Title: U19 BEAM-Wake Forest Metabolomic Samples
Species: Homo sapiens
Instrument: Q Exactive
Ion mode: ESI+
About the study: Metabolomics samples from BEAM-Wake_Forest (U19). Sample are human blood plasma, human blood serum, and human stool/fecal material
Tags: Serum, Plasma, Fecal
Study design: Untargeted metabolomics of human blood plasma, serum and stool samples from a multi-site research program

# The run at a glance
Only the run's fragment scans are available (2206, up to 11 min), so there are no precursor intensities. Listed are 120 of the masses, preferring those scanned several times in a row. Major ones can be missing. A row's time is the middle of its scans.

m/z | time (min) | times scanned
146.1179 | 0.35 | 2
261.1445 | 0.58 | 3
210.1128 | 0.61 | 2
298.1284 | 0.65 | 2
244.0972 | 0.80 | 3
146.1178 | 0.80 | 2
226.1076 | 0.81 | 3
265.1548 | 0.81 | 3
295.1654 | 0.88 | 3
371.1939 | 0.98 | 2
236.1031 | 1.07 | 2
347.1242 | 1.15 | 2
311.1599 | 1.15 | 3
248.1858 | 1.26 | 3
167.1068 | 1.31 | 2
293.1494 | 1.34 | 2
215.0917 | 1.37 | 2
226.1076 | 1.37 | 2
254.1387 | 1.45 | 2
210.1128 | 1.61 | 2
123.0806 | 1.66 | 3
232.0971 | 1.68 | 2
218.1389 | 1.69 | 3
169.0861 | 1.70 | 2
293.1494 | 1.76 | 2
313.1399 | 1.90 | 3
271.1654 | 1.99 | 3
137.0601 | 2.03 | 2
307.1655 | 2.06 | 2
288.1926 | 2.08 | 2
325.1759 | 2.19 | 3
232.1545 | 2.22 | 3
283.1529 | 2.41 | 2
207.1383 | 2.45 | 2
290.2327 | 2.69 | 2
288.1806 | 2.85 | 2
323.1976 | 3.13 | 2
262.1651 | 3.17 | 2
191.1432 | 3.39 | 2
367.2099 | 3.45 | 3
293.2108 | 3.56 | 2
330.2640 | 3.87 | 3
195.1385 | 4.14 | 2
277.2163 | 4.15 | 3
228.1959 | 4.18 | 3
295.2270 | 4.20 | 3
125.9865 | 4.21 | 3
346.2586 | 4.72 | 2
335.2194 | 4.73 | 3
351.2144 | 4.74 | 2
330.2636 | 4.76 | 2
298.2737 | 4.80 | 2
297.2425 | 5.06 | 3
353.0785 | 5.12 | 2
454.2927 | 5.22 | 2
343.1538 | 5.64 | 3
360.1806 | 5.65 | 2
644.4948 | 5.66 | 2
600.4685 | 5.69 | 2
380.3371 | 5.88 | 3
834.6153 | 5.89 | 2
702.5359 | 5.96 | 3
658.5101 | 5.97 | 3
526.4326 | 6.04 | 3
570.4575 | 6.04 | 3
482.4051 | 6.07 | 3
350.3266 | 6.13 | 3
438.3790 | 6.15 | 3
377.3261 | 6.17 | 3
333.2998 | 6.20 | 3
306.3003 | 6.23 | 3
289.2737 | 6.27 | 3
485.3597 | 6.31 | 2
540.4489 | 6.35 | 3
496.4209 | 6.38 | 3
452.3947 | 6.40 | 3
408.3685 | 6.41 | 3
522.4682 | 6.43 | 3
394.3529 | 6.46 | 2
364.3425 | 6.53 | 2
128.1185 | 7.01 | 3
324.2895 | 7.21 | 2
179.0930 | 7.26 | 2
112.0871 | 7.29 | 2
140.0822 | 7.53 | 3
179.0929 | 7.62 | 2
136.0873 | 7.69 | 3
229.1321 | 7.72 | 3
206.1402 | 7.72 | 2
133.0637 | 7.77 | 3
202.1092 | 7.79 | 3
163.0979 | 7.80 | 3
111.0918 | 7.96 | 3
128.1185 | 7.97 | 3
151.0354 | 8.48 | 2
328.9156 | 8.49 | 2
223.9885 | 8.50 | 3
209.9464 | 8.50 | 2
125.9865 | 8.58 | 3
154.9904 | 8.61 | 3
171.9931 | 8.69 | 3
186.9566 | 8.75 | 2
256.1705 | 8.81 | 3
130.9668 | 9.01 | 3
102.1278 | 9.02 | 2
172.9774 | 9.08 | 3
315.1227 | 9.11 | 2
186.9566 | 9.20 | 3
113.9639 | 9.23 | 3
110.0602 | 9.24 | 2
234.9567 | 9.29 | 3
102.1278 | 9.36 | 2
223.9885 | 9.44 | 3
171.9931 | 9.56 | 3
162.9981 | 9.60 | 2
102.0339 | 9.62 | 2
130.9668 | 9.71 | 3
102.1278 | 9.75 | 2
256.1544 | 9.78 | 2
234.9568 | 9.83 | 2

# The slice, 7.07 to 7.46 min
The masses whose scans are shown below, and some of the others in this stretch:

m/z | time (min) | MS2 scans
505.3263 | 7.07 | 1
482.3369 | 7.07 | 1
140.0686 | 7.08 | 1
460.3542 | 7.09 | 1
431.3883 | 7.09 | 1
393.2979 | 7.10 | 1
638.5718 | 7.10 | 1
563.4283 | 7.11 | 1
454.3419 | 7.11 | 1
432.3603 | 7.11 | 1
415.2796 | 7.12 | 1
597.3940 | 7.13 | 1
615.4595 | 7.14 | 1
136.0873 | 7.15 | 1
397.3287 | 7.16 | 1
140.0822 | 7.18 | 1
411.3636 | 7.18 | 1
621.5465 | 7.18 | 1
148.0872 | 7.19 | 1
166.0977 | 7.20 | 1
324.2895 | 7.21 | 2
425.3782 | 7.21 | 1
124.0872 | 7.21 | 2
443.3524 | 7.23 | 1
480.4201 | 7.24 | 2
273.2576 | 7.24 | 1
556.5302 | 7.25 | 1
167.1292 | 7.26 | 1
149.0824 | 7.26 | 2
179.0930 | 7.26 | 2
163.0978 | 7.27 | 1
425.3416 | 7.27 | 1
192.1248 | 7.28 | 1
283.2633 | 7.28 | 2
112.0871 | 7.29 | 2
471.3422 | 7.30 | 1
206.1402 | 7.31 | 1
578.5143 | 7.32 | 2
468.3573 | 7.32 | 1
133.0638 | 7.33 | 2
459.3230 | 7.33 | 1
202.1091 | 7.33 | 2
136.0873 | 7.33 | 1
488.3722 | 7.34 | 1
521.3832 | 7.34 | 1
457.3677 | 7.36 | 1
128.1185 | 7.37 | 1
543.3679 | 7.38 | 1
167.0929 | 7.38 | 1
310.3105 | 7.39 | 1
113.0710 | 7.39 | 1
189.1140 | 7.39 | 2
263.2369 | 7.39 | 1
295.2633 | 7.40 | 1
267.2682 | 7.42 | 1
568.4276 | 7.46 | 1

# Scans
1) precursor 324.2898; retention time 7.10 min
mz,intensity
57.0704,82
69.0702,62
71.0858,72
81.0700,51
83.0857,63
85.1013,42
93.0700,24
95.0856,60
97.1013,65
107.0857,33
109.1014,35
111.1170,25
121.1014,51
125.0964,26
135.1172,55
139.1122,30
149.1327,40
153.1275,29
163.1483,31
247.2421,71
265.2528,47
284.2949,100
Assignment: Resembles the [M+H]+ spectrum of FA 18:1 amide (m/z 282.2791); the precursor differs by +C2H2O. That gives C20H37NO2 ([M+H]+). Treat the relationship as a lead only.
Assigned peaks:
  57.0704 C4H9+
  69.0702 C5H9+
  71.0858 C5H11+
  81.0700 C6H9+
  83.0857 C6H11+
  85.1013 C6H13+
  93.0700 C7H9+
  95.0856 C7H11+
  97.1013 C7H13+
  107.0857 C8H11+
  109.1014 C8H13+
  111.1170 C8H15+
  121.1014 C9H13+
  125.0964 C8H13O+ (loss of C12H25NO)
  135.1172 C10H15+ (loss of C10H23NO2)
  139.1122 C9H15O+ (loss of C11H23NO)
  149.1327 C11H17+ (loss of C9H21NO2)
  153.1275 C10H17O+ (loss of C10H21NO)
  163.1483 C12H19+ (loss of C8H19NO2)
  247.2421 C18H31+ (loss of C2H7NO2)
  265.2528 C18H33O+ (loss of C2H5NO)

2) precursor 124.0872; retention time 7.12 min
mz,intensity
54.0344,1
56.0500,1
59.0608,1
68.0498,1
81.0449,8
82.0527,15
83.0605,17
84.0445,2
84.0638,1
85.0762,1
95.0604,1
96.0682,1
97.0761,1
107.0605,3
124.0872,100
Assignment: Composition C6H10N3+; not identified further. Estimated probability 1.00.
Assigned peaks:
  54.0344 C3H4N+ (loss of C3H6N2)
  56.0500 C3H6N+ (loss of C3H4N2)
  59.0608 C2H7N2+ (loss of C4H3N)
  68.0498 C4H6N+ (loss of C2H4N2)
  81.0449 C4H5N2+ (loss of C2H5N)
  83.0605 C4H7N2+ (loss of C2H3N)
  95.0604 C5H7N2+ (loss of CH3N)
  97.0761 C5H9N2+ (loss of HCN)
  107.0605 C6H7N2+ (loss of NH3)
  124.0872 C6H10N3+ precursor

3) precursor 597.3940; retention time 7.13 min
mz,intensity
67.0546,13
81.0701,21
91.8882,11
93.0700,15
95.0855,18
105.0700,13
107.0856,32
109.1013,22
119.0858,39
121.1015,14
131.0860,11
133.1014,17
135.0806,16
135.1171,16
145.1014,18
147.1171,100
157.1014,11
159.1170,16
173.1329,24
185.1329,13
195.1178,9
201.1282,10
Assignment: Composition C40H53O4+; not identified further. Estimated probability 1.00. Likely class: Prenol lipids.
Assigned peaks:
  67.0546 C5H7+
  81.0701 C6H9+
  93.0700 C7H9+
  95.0855 C7H11+
  105.0700 C8H9+
  107.0856 C8H11+
  109.1013 C8H13+
  119.0858 C9H11+
  121.1015 C9H13+
  131.0860 C10H11+
  133.1014 C10H13+
  135.0806 C9H11O+
  135.1171 C10H15+
  145.1014 C11H13+
  147.1171 C11H15+
  157.1014 C12H13+
  159.1170 C12H15+
  173.1329 C13H17+
  185.1329 C14H17+
  195.1178 C15H15+
  201.1282 C14H17O+

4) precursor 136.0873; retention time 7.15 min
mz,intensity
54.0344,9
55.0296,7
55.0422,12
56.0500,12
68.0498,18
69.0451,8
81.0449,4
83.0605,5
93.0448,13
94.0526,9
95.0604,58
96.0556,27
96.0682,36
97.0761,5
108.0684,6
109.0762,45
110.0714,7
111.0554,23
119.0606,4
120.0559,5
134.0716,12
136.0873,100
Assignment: Composition C7H10N3+; not identified further. Estimated probability 0.94.
Assigned peaks:
  54.0344 C3H4N+ (loss of C4H6N2)
  55.0296 C2H3N2+ (loss of C5H7N)
  56.0500 C3H6N+ (loss of C4H4N2)
  68.0498 C4H6N+ (loss of C3H4N2)
  69.0451 C3H5N2+ (loss of C4H5N)
  81.0449 C4H5N2+ (loss of C3H5N)
  83.0605 C4H7N2+ (loss of C3H3N)
  93.0448 C5H5N2+ (loss of C2H5N)
  94.0526 C5H6N2+•
  95.0604 C5H7N2+ (loss of C2H3N)
  96.0556 C4H6N3+ (loss of C3H4)
  97.0761 C5H9N2+ (loss of C2HN)
  108.0684 C6H8N2+•
  109.0762 C6H9N2+ (loss of HCN)
  110.0714 C5H8N3+ (loss of C2H2)
  119.0606 C7H7N2+ (loss of NH3)
  120.0559 C6H6N3+ (loss of CH4)
  136.0873 C7H10N3+ precursor

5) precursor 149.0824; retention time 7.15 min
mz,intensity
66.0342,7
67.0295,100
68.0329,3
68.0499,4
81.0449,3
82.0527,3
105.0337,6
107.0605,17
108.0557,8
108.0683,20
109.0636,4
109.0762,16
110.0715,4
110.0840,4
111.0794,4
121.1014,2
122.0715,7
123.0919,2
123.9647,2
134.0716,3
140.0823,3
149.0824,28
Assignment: Composition C7H9N4+; not identified further. Estimated probability 1.00.
Assigned peaks:
  66.0342 C4H4N+ (loss of C3H5N3)
  67.0295 C3H3N2+ (loss of C4H6N2)
  68.0499 C4H6N+ (loss of C3H3N3)
  107.0605 C6H7N2+ (loss of CH2N2)
  108.0557 C5H6N3+ (loss of C2H3N)
  108.0683 C6H8N2+•
  109.0762 C6H9N2+ (loss of CN2)
  110.0715 C5H8N3+ (loss of C2HN)
  122.0715 C6H8N3+ (loss of HCN)
  149.0824 C7H9N4+ precursor

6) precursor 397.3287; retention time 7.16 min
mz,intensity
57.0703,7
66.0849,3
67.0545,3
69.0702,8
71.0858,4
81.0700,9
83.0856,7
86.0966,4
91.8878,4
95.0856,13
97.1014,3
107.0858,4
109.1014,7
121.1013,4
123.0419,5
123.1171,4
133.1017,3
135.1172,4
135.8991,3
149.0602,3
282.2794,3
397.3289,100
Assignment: Fragments with one fitting formula: 135.1172 C10H15+, 133.1017 C10H13+, 123.1171 C9H15+, 121.1013 C9H13+, 109.1014 C8H13+, 107.0858 C8H11+, 97.1014 C7H13+, 95.0856 C7H11+, 86.0966 C5H12N+, 83.0856 C6H11+, 81.0700 C6H9+, 71.0858 C5H11+, 69.0702 C5H9+, 67.0545 C5H7+, 57.0703 C4H9+.

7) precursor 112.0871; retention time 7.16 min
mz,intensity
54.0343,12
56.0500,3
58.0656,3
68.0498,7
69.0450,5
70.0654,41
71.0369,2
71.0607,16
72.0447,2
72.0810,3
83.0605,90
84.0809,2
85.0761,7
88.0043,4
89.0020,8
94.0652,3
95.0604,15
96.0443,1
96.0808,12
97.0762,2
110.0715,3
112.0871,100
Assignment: C5H10N3+; most likely C5H9N3 as [M+H]+. No structure assigned. Estimated probability 0.94.
Assigned peaks:
  54.0343 C3H4N+ (loss of C2H6N2)
  68.0498 C4H6N+ (loss of CH4N2)
  69.0450 C3H5N2+ (loss of C2H5N)
  70.0654 C4H8N+ (loss of CH2N2)
  71.0607 C3H7N2+ (loss of C2H3N)
  83.0605 C4H7N2+ (loss of CH3N)
  85.0761 C4H9N2+ (loss of HCN)
  95.0604 C5H7N2+ (loss of NH3)
  112.0871 C5H10N3+ precursor

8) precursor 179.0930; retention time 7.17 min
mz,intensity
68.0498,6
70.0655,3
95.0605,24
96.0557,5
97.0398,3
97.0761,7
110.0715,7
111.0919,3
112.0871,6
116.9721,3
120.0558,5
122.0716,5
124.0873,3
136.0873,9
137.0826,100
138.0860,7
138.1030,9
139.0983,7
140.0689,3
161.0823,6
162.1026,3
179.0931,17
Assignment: Composition C8H11N4O+; not identified further. Estimated probability 0.96.
Assigned peaks:
  68.0498 C4H6N+ (loss of C4H5N3O)
  95.0605 C5H7N2+ (loss of C3H4N2O)
  96.0557 C4H6N3+ (loss of C4H5NO)
  97.0761 C5H9N2+ (loss of C3H2N2O)
  110.0715 C5H8N3+ (loss of C3H3NO)
  112.0871 C5H10N3+ (loss of C3HNO)
  120.0558 C6H6N3+ (loss of C2H5NO)
  122.0716 C6H8N3+ (loss of C2H3NO)
  136.0873 C7H10N3+ (loss of HNCO)
  137.0826 C6H9N4+ (loss of C2H2O)
  161.0823 C8H9N4+ (loss of H2O)
  179.0931 C8H11N4O+ precursor

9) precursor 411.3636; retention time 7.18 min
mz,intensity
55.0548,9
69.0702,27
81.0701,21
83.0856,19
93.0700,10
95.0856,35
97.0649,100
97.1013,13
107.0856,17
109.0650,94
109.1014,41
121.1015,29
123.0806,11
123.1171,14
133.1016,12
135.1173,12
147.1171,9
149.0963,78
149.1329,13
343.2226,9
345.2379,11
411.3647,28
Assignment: Ion formula probably C29H47O+. Estimated probability 0.59.
Assigned peaks:
  55.0548 C4H7+
  69.0702 C5H9+
  81.0701 C6H9+
  83.0856 C6H11+
  93.0700 C7H9+
  95.0856 C7H11+
  97.0649 C6H9O+
  97.1013 C7H13+
  107.0856 C8H11+
  109.0650 C7H9O+
  109.1014 C8H13+
  121.1015 C9H13+
  123.0806 C8H11O+
  123.1171 C9H15+
  133.1016 C10H13+
  135.1173 C10H15+
  147.1171 C11H15+
  149.0963 C10H13O+
  149.1329 C11H17+
  411.3647 C29H47O+ precursor
Ranked candidates for C29H46O [M+H]+:
  Stigmasta-4,22-dien-3-one, CCC(C=CC(C)C1CCC2C3CCC4=CC(=O)CCC4(C)C3CCC12C)C(C)C, p=0.20
  C=C(CCC(C)C1CCC2C3CCC4=CC(=O)CCC4(C)C3CCC12C)C(C)(C)C, p=0.05
  C=C(CCC(C)C1CCC2C3CCC4=CC(=O)CCC4(C)C3CCC12C)C(C)CC, p=0.04
  not listed, p=0.71

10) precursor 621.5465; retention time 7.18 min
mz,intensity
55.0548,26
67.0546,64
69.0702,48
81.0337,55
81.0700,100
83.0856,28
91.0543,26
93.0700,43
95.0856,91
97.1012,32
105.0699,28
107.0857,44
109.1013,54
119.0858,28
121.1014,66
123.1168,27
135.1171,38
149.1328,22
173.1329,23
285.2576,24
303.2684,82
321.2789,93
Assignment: Composition C39H73O5+; not identified further. Estimated probability 0.95.
Assigned peaks:
  55.0548 C4H7+
  67.0546 C5H7+
  69.0702 C5H9+
  81.0337 C5H5O+
  81.0700 C6H9+
  83.0856 C6H11+
  91.0543 C7H7+
  93.0700 C7H9+
  95.0856 C7H11+
  97.1012 C7H13+
  105.0699 C8H9+
  107.0857 C8H11+
  109.1013 C8H13+
  119.0858 C9H11+
  121.1014 C9H13+
  123.1168 C9H15+
  135.1171 C10H15+
  149.1328 C11H17+
  173.1329 C13H17+
  285.2576 C21H33+
  303.2684 C21H35O+
  321.2789 C21H37O2+

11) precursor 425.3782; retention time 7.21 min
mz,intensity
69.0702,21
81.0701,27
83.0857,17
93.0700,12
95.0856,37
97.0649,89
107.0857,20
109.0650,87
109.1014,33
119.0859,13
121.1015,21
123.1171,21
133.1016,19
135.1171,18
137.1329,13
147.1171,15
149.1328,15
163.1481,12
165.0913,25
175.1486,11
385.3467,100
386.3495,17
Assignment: Composition C30H49O+; not identified further. Estimated probability 1.00. Likely class: Steroids and steroid derivatives.
Assigned peaks:
  69.0702 C5H9+
  81.0701 C6H9+
  83.0857 C6H11+
  93.0700 C7H9+
  95.0856 C7H11+
  97.0649 C6H9O+
  107.0857 C8H11+
  109.0650 C7H9O+
  109.1014 C8H13+
  119.0859 C9H11+
  121.1015 C9H13+
  123.1171 C9H15+
  133.1016 C10H13+
  135.1171 C10H15+
  137.1329 C10H17+
  147.1171 C11H15+
  149.1328 C11H17+
  163.1481 C12H19+
  175.1486 C13H19+
  385.3467 C27H45O+ (loss of C3H4)

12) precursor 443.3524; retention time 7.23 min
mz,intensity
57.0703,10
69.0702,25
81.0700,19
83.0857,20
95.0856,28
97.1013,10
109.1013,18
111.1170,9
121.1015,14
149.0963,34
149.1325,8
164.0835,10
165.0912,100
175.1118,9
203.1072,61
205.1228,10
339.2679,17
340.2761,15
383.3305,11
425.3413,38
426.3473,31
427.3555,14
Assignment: Composition C29H47O3+; not identified further. A better scan would help confirm this. Estimated probability 0.96.
Assigned peaks:
  57.0703 C4H9+
  69.0702 C5H9+
  81.0700 C6H9+
  83.0857 C6H11+
  95.0856 C7H11+
  97.1013 C7H13+
  109.1013 C8H13+
  111.1170 C8H15+
  121.1015 C9H13+
  149.0963 C10H13O+
  149.1325 C11H17+
  165.0912 C10H13O2+
  175.1118 C12H15O+
  203.1072 C13H15O2+
  205.1228 C13H17O2+
  339.2679 C24H35O+ (loss of C5H12O2)
  340.2761 C24H36O+•
  383.3305 C27H43O+ (loss of C2H4O2)
  425.3413 C29H45O2+ (loss of H2O)

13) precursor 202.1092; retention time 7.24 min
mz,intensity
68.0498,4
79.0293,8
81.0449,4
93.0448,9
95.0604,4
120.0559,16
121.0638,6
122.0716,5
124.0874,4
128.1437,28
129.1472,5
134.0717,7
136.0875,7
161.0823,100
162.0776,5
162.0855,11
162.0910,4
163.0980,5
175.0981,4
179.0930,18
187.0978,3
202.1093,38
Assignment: Composition C10H12N5+; not identified further. Estimated probability 0.98.
Assigned peaks:
  79.0293 C4H3N2+ (loss of C6H9N3)
  81.0449 C4H5N2+ (loss of C6H7N3)
  93.0448 C5H5N2+ (loss of C5H7N3)
  120.0559 C6H6N3+ (loss of C4H6N2)
  122.0716 C6H8N3+ (loss of C4H4N2)
  134.0717 C7H8N3+ (loss of C3H4N2)
  136.0875 C7H10N3+ (loss of C3H2N2)
  161.0823 C8H9N4+ (loss of C2H3N)
  162.0776 C7H8N5+ (loss of C3H4)
  163.0980 C8H11N4+ (loss of C2HN)
  175.0981 C9H11N4+ (loss of HCN)
  202.1093 C10H12N5+ precursor

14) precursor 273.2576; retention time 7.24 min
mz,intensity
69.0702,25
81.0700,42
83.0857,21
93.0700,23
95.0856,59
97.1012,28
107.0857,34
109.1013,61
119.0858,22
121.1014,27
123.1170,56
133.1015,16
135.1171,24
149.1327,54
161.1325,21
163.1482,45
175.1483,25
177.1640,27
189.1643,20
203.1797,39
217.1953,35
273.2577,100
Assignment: Composition C20H33+; not identified further. Estimated probability 1.00.
Assigned peaks:
  69.0702 C5H9+
  81.0700 C6H9+ (loss of C14H24)
  83.0857 C6H11+ (loss of C14H22)
  93.0700 C7H9+ (loss of C13H24)
  95.0856 C7H11+ (loss of C13H22)
  97.1012 C7H13+ (loss of C13H20)
  107.0857 C8H11+ (loss of C12H22)
  109.1013 C8H13+ (loss of C12H20)
  119.0858 C9H11+ (loss of C11H22)
  121.1014 C9H13+ (loss of C11H20)
  123.1170 C9H15+ (loss of C11H18)
  133.1015 C10H13+ (loss of C10H20)
  135.1171 C10H15+ (loss of C10H18)
  149.1327 C11H17+ (loss of C9H16)
  161.1325 C12H17+ (loss of C8H16)
  163.1482 C12H19+ (loss of C8H14)
  175.1483 C13H19+ (loss of C7H14)
  177.1640 C13H21+ (loss of C7H12)
  189.1643 C14H21+ (loss of C6H12)
  203.1797 C15H23+ (loss of C5H10)
  217.1953 C16H25+ (loss of C4H8)
  273.2577 C20H33+ precursor

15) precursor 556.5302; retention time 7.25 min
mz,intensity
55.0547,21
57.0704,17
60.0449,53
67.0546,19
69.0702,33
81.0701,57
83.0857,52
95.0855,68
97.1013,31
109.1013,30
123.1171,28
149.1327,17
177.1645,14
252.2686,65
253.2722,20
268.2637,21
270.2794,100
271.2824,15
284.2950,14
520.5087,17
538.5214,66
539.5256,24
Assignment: C34H70NO4+; most likely C34H69NO4 as [M+H]+. No structure assigned. Estimated probability 0.95. Likely class: Sphingolipids.
Assigned peaks:
  55.0547 C4H7+
  57.0704 C4H9+
  60.0449 C2H6NO+
  67.0546 C5H7+
  69.0702 C5H9+
  81.0701 C6H9+
  83.0857 C6H11+
  95.0855 C7H11+
  97.1013 C7H13+
  109.1013 C8H13+
  123.1171 C9H15+
  149.1327 C11H17+
  177.1645 C13H21+
  252.2686 C17H34N+
  268.2637 C17H34NO+
  270.2794 C17H36NO+
  284.2950 C18H38NO+
  520.5087 C34H66NO2+ (loss of 2 H2O)
  538.5214 C34H68NO3+ (loss of H2O)

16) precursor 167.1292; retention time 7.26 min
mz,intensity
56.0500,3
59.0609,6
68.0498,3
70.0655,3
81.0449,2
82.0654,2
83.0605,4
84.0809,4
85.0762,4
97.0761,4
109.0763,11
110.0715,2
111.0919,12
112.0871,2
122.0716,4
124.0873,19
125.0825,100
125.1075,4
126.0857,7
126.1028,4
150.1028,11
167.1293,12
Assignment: Composition C8H15N4+; not identified further. Estimated probability 1.00.
Assigned peaks:
  59.0609 C2H7N2+ (loss of C6H8N2)
  109.0763 C6H9N2+ (loss of C2H6N2)
  111.0919 C6H11N2+ (loss of C2H4N2)
  122.0716 C6H8N3+ (loss of C2H7N)
  124.0873 C6H10N3+ (loss of C2H5N)
  125.0825 C5H9N4+ (loss of C3H6)
  126.1028 C6H12N3+ (loss of C2H3N)
  150.1028 C8H12N3+ (loss of NH3)
  167.1293 C8H15N4+ precursor

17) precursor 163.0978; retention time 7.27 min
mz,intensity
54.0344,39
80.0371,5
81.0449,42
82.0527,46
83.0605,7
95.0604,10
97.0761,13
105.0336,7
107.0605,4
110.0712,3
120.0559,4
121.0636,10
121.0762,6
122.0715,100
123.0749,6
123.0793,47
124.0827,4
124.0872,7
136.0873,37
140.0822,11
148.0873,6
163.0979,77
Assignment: Composition C8H11N4+; not identified further. Estimated probability 1.00.
Assigned peaks:
  54.0344 C3H4N+ (loss of C5H7N3)
  81.0449 C4H5N2+ (loss of C4H6N2)
  83.0605 C4H7N2+ (loss of C4H4N2)
  95.0604 C5H7N2+ (loss of C3H4N2)
  97.0761 C5H9N2+ (loss of C3H2N2)
  121.0762 C7H9N2+ (loss of CH2N2)
  122.0715 C6H8N3+ (loss of C2H3N)
  123.0793 C6H9N3+•
  124.0872 C6H10N3+ (loss of C2HN)
  136.0873 C7H10N3+ (loss of HCN)
  163.0979 C8H11N4+ precursor

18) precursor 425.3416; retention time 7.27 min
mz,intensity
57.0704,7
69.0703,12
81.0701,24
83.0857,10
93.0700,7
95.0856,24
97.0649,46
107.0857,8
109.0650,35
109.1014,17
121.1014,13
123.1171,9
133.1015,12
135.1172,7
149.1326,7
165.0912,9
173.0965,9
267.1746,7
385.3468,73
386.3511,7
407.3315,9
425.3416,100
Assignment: Composition C29H45O2+; not identified further. Estimated probability 1.00. Likely class: Steroids and steroid derivatives.
Assigned peaks:
  57.0704 C4H9+
  69.0703 C5H9+
  81.0701 C6H9+
  83.0857 C6H11+
  93.0700 C7H9+
  95.0856 C7H11+
  97.0649 C6H9O+
  107.0857 C8H11+
  109.0650 C7H9O+
  109.1014 C8H13+
  121.1014 C9H13+
  123.1171 C9H15+
  133.1015 C10H13+
  135.1172 C10H15+
  149.1326 C11H17+
  165.0912 C10H13O2+
  173.0965 C12H13O+
  267.1746 C19H23O+ (loss of C10H22O)
  407.3315 C29H43O+ (loss of H2O)
  425.3416 C29H45O2+ precursor

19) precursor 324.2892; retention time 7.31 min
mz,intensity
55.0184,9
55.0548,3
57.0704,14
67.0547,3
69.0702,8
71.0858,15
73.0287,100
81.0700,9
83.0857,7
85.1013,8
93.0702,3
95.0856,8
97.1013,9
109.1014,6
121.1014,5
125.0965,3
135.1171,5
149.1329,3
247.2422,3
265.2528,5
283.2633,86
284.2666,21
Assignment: Composition C20H38NO2+; not identified further. Estimated probability 0.97.
Assigned peaks:
  55.0184 C3H3O+
  57.0704 C4H9+
  69.0702 C5H9+
  71.0858 C5H11+
  73.0287 C3H5O2+
  81.0700 C6H9+
  83.0857 C6H11+
  85.1013 C6H13+
  95.0856 C7H11+
  97.1013 C7H13+
  109.1014 C8H13+
  121.1014 C9H13+
  135.1171 C10H15+ (loss of C10H23NO2)
  265.2528 C18H33O+ (loss of C2H5NO)
  283.2633 C18H35O2+ (loss of C2H3N)

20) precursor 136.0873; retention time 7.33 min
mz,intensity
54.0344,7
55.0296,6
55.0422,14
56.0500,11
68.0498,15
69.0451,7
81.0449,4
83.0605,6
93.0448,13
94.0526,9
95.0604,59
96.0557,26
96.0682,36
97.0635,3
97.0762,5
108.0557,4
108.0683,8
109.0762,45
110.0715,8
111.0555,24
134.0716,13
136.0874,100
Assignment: Composition C7H10N3+; not identified further. Estimated probability 0.94.
Assigned peaks:
  54.0344 C3H4N+ (loss of C4H6N2)
  55.0296 C2H3N2+ (loss of C5H7N)
  56.0500 C3H6N+ (loss of C4H4N2)
  68.0498 C4H6N+ (loss of C3H4N2)
  69.0451 C3H5N2+ (loss of C4H5N)
  81.0449 C4H5N2+ (loss of C3H5N)
  83.0605 C4H7N2+ (loss of C3H3N)
  93.0448 C5H5N2+ (loss of C2H5N)
  94.0526 C5H6N2+•
  95.0604 C5H7N2+ (loss of C2H3N)
  96.0557 C4H6N3+ (loss of C3H4)
  97.0762 C5H9N2+ (loss of C2HN)
  108.0557 C5H6N3+ (loss of C2H4)
  108.0683 C6H8N2+•
  109.0762 C6H9N2+ (loss of HCN)
  110.0715 C5H8N3+ (loss of C2H2)
  136.0874 C7H10N3+ precursor

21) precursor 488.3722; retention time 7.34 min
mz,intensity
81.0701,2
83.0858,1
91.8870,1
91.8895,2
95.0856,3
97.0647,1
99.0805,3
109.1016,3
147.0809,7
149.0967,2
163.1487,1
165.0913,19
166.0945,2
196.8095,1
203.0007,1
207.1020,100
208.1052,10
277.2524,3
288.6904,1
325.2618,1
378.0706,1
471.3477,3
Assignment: Formula candidates: C30H50NO4+, score 0.58. Assuming C30H50NO4+: fragments: 207.1020 C12H15O3+, 165.0913 C10H13O2+, 147.0809 C10H11O+.

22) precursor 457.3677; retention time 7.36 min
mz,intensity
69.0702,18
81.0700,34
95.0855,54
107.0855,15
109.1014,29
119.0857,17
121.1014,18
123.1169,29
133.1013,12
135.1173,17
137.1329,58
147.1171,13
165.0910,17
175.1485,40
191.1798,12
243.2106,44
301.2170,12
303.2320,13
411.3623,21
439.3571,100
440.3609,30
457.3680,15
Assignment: C30H49O3+; most likely C30H48O3 as [M+H]+. No structure assigned. Estimated probability 0.96.
Assigned peaks:
  69.0702 C5H9+
  81.0700 C6H9+
  95.0855 C7H11+
  107.0855 C8H11+
  109.1014 C8H13+
  119.0857 C9H11+
  121.1014 C9H13+
  123.1169 C9H15+
  133.1013 C10H13+
  135.1173 C10H15+
  137.1329 C10H17+
  147.1171 C11H15+
  165.0910 C10H13O2+
  175.1485 C13H19+
  191.1798 C14H23+
  243.2106 C18H27+
  301.2170 C20H29O2+ (loss of C10H20O)
  303.2320 C20H31O2+ (loss of C10H18O)
  411.3623 C29H47O+ (loss of CH2O2)
  439.3571 C30H47O2+ (loss of H2O)
  457.3680 C30H49O3+ precursor

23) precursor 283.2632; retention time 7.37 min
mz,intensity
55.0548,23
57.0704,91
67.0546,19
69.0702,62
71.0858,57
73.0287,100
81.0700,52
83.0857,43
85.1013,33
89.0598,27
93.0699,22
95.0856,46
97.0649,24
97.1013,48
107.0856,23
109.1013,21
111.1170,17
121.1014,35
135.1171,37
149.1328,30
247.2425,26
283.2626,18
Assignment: Composition C18H35O2+; not identified further. Estimated probability 0.99. Likely class: Fatty Acyls.
Assigned peaks:
  55.0548 C4H7+
  57.0704 C4H9+
  67.0546 C5H7+
  69.0702 C5H9+
  71.0858 C5H11+
  73.0287 C3H5O2+
  81.0700 C6H9+
  83.0857 C6H11+
  85.1013 C6H13+ (loss of C12H22O2)
  93.0699 C7H9+
  95.0856 C7H11+ (loss of C11H24O2)
  97.0649 C6H9O+ (loss of C12H26O)
  97.1013 C7H13+ (loss of C11H22O2)
  107.0856 C8H11+
  109.1013 C8H13+ (loss of C10H22O2)
  111.1170 C8H15+ (loss of C10H20O2)
  121.1014 C9H13+
  135.1171 C10H15+
  149.1328 C11H17+
  247.2425 C18H31+ (loss of 2 H2O)
  283.2626 C18H35O2+ precursor

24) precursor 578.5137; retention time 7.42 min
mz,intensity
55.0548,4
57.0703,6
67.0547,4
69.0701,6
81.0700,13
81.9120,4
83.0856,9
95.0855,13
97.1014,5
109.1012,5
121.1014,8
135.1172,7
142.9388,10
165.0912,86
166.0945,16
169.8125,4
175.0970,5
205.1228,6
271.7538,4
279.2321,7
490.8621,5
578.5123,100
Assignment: Comes out with scan 15, and the two masses fit one molecule, C34H69NO4, as [M+H]+ there and [M+Na]+ here. A weak lead: Cer 34:0;O3, C34H69NO4, [M+Na]+. This ion alone may not settle the call. Estimated probability 0.51.
Assigned peaks:
  55.0548 C4H7+
  57.0703 C4H9+
  67.0547 C5H7+
  69.0701 C5H9+
  81.0700 C6H9+
  83.0856 C6H11+
  95.0855 C7H11+
  97.1014 C7H13+
  109.1012 C8H13+
  121.1014 C9H13+
  135.1172 C10H15+
  165.0912 C10H13O2+
  175.0970 C8H15O4+
  279.2321 C18H31O2+
  578.5123 C34H69NNaO4+ precursor

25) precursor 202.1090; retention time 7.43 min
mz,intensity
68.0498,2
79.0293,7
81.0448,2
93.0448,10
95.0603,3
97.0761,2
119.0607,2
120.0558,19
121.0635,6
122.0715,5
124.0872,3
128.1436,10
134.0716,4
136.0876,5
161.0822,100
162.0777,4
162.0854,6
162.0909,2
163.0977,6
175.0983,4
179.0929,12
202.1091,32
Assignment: Composition C10H12N5+; not identified further. Estimated probability 0.99.
Assigned peaks:
  79.0293 C4H3N2+ (loss of C6H9N3)
  93.0448 C5H5N2+ (loss of C5H7N3)
  120.0558 C6H6N3+ (loss of C4H6N2)
  122.0715 C6H8N3+ (loss of C4H4N2)
  136.0876 C7H10N3+ (loss of C3H2N2)
  161.0822 C8H9N4+ (loss of C2H3N)
  163.0977 C8H11N4+ (loss of C2HN)
  202.1091 C10H12N5+ precursor

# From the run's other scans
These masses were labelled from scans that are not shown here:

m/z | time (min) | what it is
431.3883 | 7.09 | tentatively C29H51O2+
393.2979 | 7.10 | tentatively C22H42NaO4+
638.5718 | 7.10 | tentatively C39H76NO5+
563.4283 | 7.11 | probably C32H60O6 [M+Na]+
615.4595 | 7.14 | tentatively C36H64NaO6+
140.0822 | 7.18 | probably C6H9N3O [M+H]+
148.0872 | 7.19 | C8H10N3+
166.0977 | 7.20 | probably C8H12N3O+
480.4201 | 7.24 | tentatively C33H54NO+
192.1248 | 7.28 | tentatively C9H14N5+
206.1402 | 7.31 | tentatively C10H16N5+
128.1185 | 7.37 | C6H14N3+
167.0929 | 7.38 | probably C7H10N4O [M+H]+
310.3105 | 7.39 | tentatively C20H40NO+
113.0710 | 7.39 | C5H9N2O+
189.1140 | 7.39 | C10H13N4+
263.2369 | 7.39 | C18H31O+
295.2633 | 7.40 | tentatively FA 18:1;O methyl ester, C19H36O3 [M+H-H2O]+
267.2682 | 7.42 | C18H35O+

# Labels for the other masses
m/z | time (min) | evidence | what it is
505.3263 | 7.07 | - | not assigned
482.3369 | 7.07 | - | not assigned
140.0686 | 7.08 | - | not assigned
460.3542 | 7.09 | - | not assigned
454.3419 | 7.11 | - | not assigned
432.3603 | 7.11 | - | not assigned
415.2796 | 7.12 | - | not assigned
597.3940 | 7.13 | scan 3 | C40H53O4+
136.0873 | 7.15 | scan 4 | C7H10N3+
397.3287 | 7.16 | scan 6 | not assigned
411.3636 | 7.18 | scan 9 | tentatively C29H47O+
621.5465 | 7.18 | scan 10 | C39H73O5+
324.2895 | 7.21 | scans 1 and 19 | probably C20H37NO2 [M+H]+
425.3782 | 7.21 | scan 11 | C30H49O+
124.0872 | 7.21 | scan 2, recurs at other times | C6H10N3+ (perhaps background, or a peak's tail)
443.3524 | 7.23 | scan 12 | probably C29H47O3+
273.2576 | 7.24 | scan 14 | C20H33+
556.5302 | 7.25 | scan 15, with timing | probably [M+H]+ of the molecule that gives 578.5143 (tentatively Cer 34:0;O3)
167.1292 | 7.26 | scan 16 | C8H15N4+
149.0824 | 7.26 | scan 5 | C7H9N4+
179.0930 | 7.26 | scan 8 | C8H11N4O+
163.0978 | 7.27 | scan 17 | C8H11N4+
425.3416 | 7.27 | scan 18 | C29H45O2+
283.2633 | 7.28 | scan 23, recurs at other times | C18H35O2+ (perhaps background, or a peak's tail)
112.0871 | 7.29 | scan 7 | probably C5H9N3 [M+H]+
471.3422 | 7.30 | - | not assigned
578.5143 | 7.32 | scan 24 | tentatively Cer 34:0;O3, C34H69NO4 [M+Na]+
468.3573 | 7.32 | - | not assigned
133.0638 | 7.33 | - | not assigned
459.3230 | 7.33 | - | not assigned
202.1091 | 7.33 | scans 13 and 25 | C10H12N5+
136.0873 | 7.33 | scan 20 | C7H10N3+
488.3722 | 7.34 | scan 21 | not assigned
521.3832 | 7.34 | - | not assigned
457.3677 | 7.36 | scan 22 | probably C30H48O3 [M+H]+
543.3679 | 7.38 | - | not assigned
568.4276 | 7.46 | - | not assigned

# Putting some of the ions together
- At 7.32 min, 2 masses probably come from one molecule, tentatively Cer 34:0;O3 (C34H69NO4): 578.5143 [M+Na]+ and 556.5302 [M+H]+.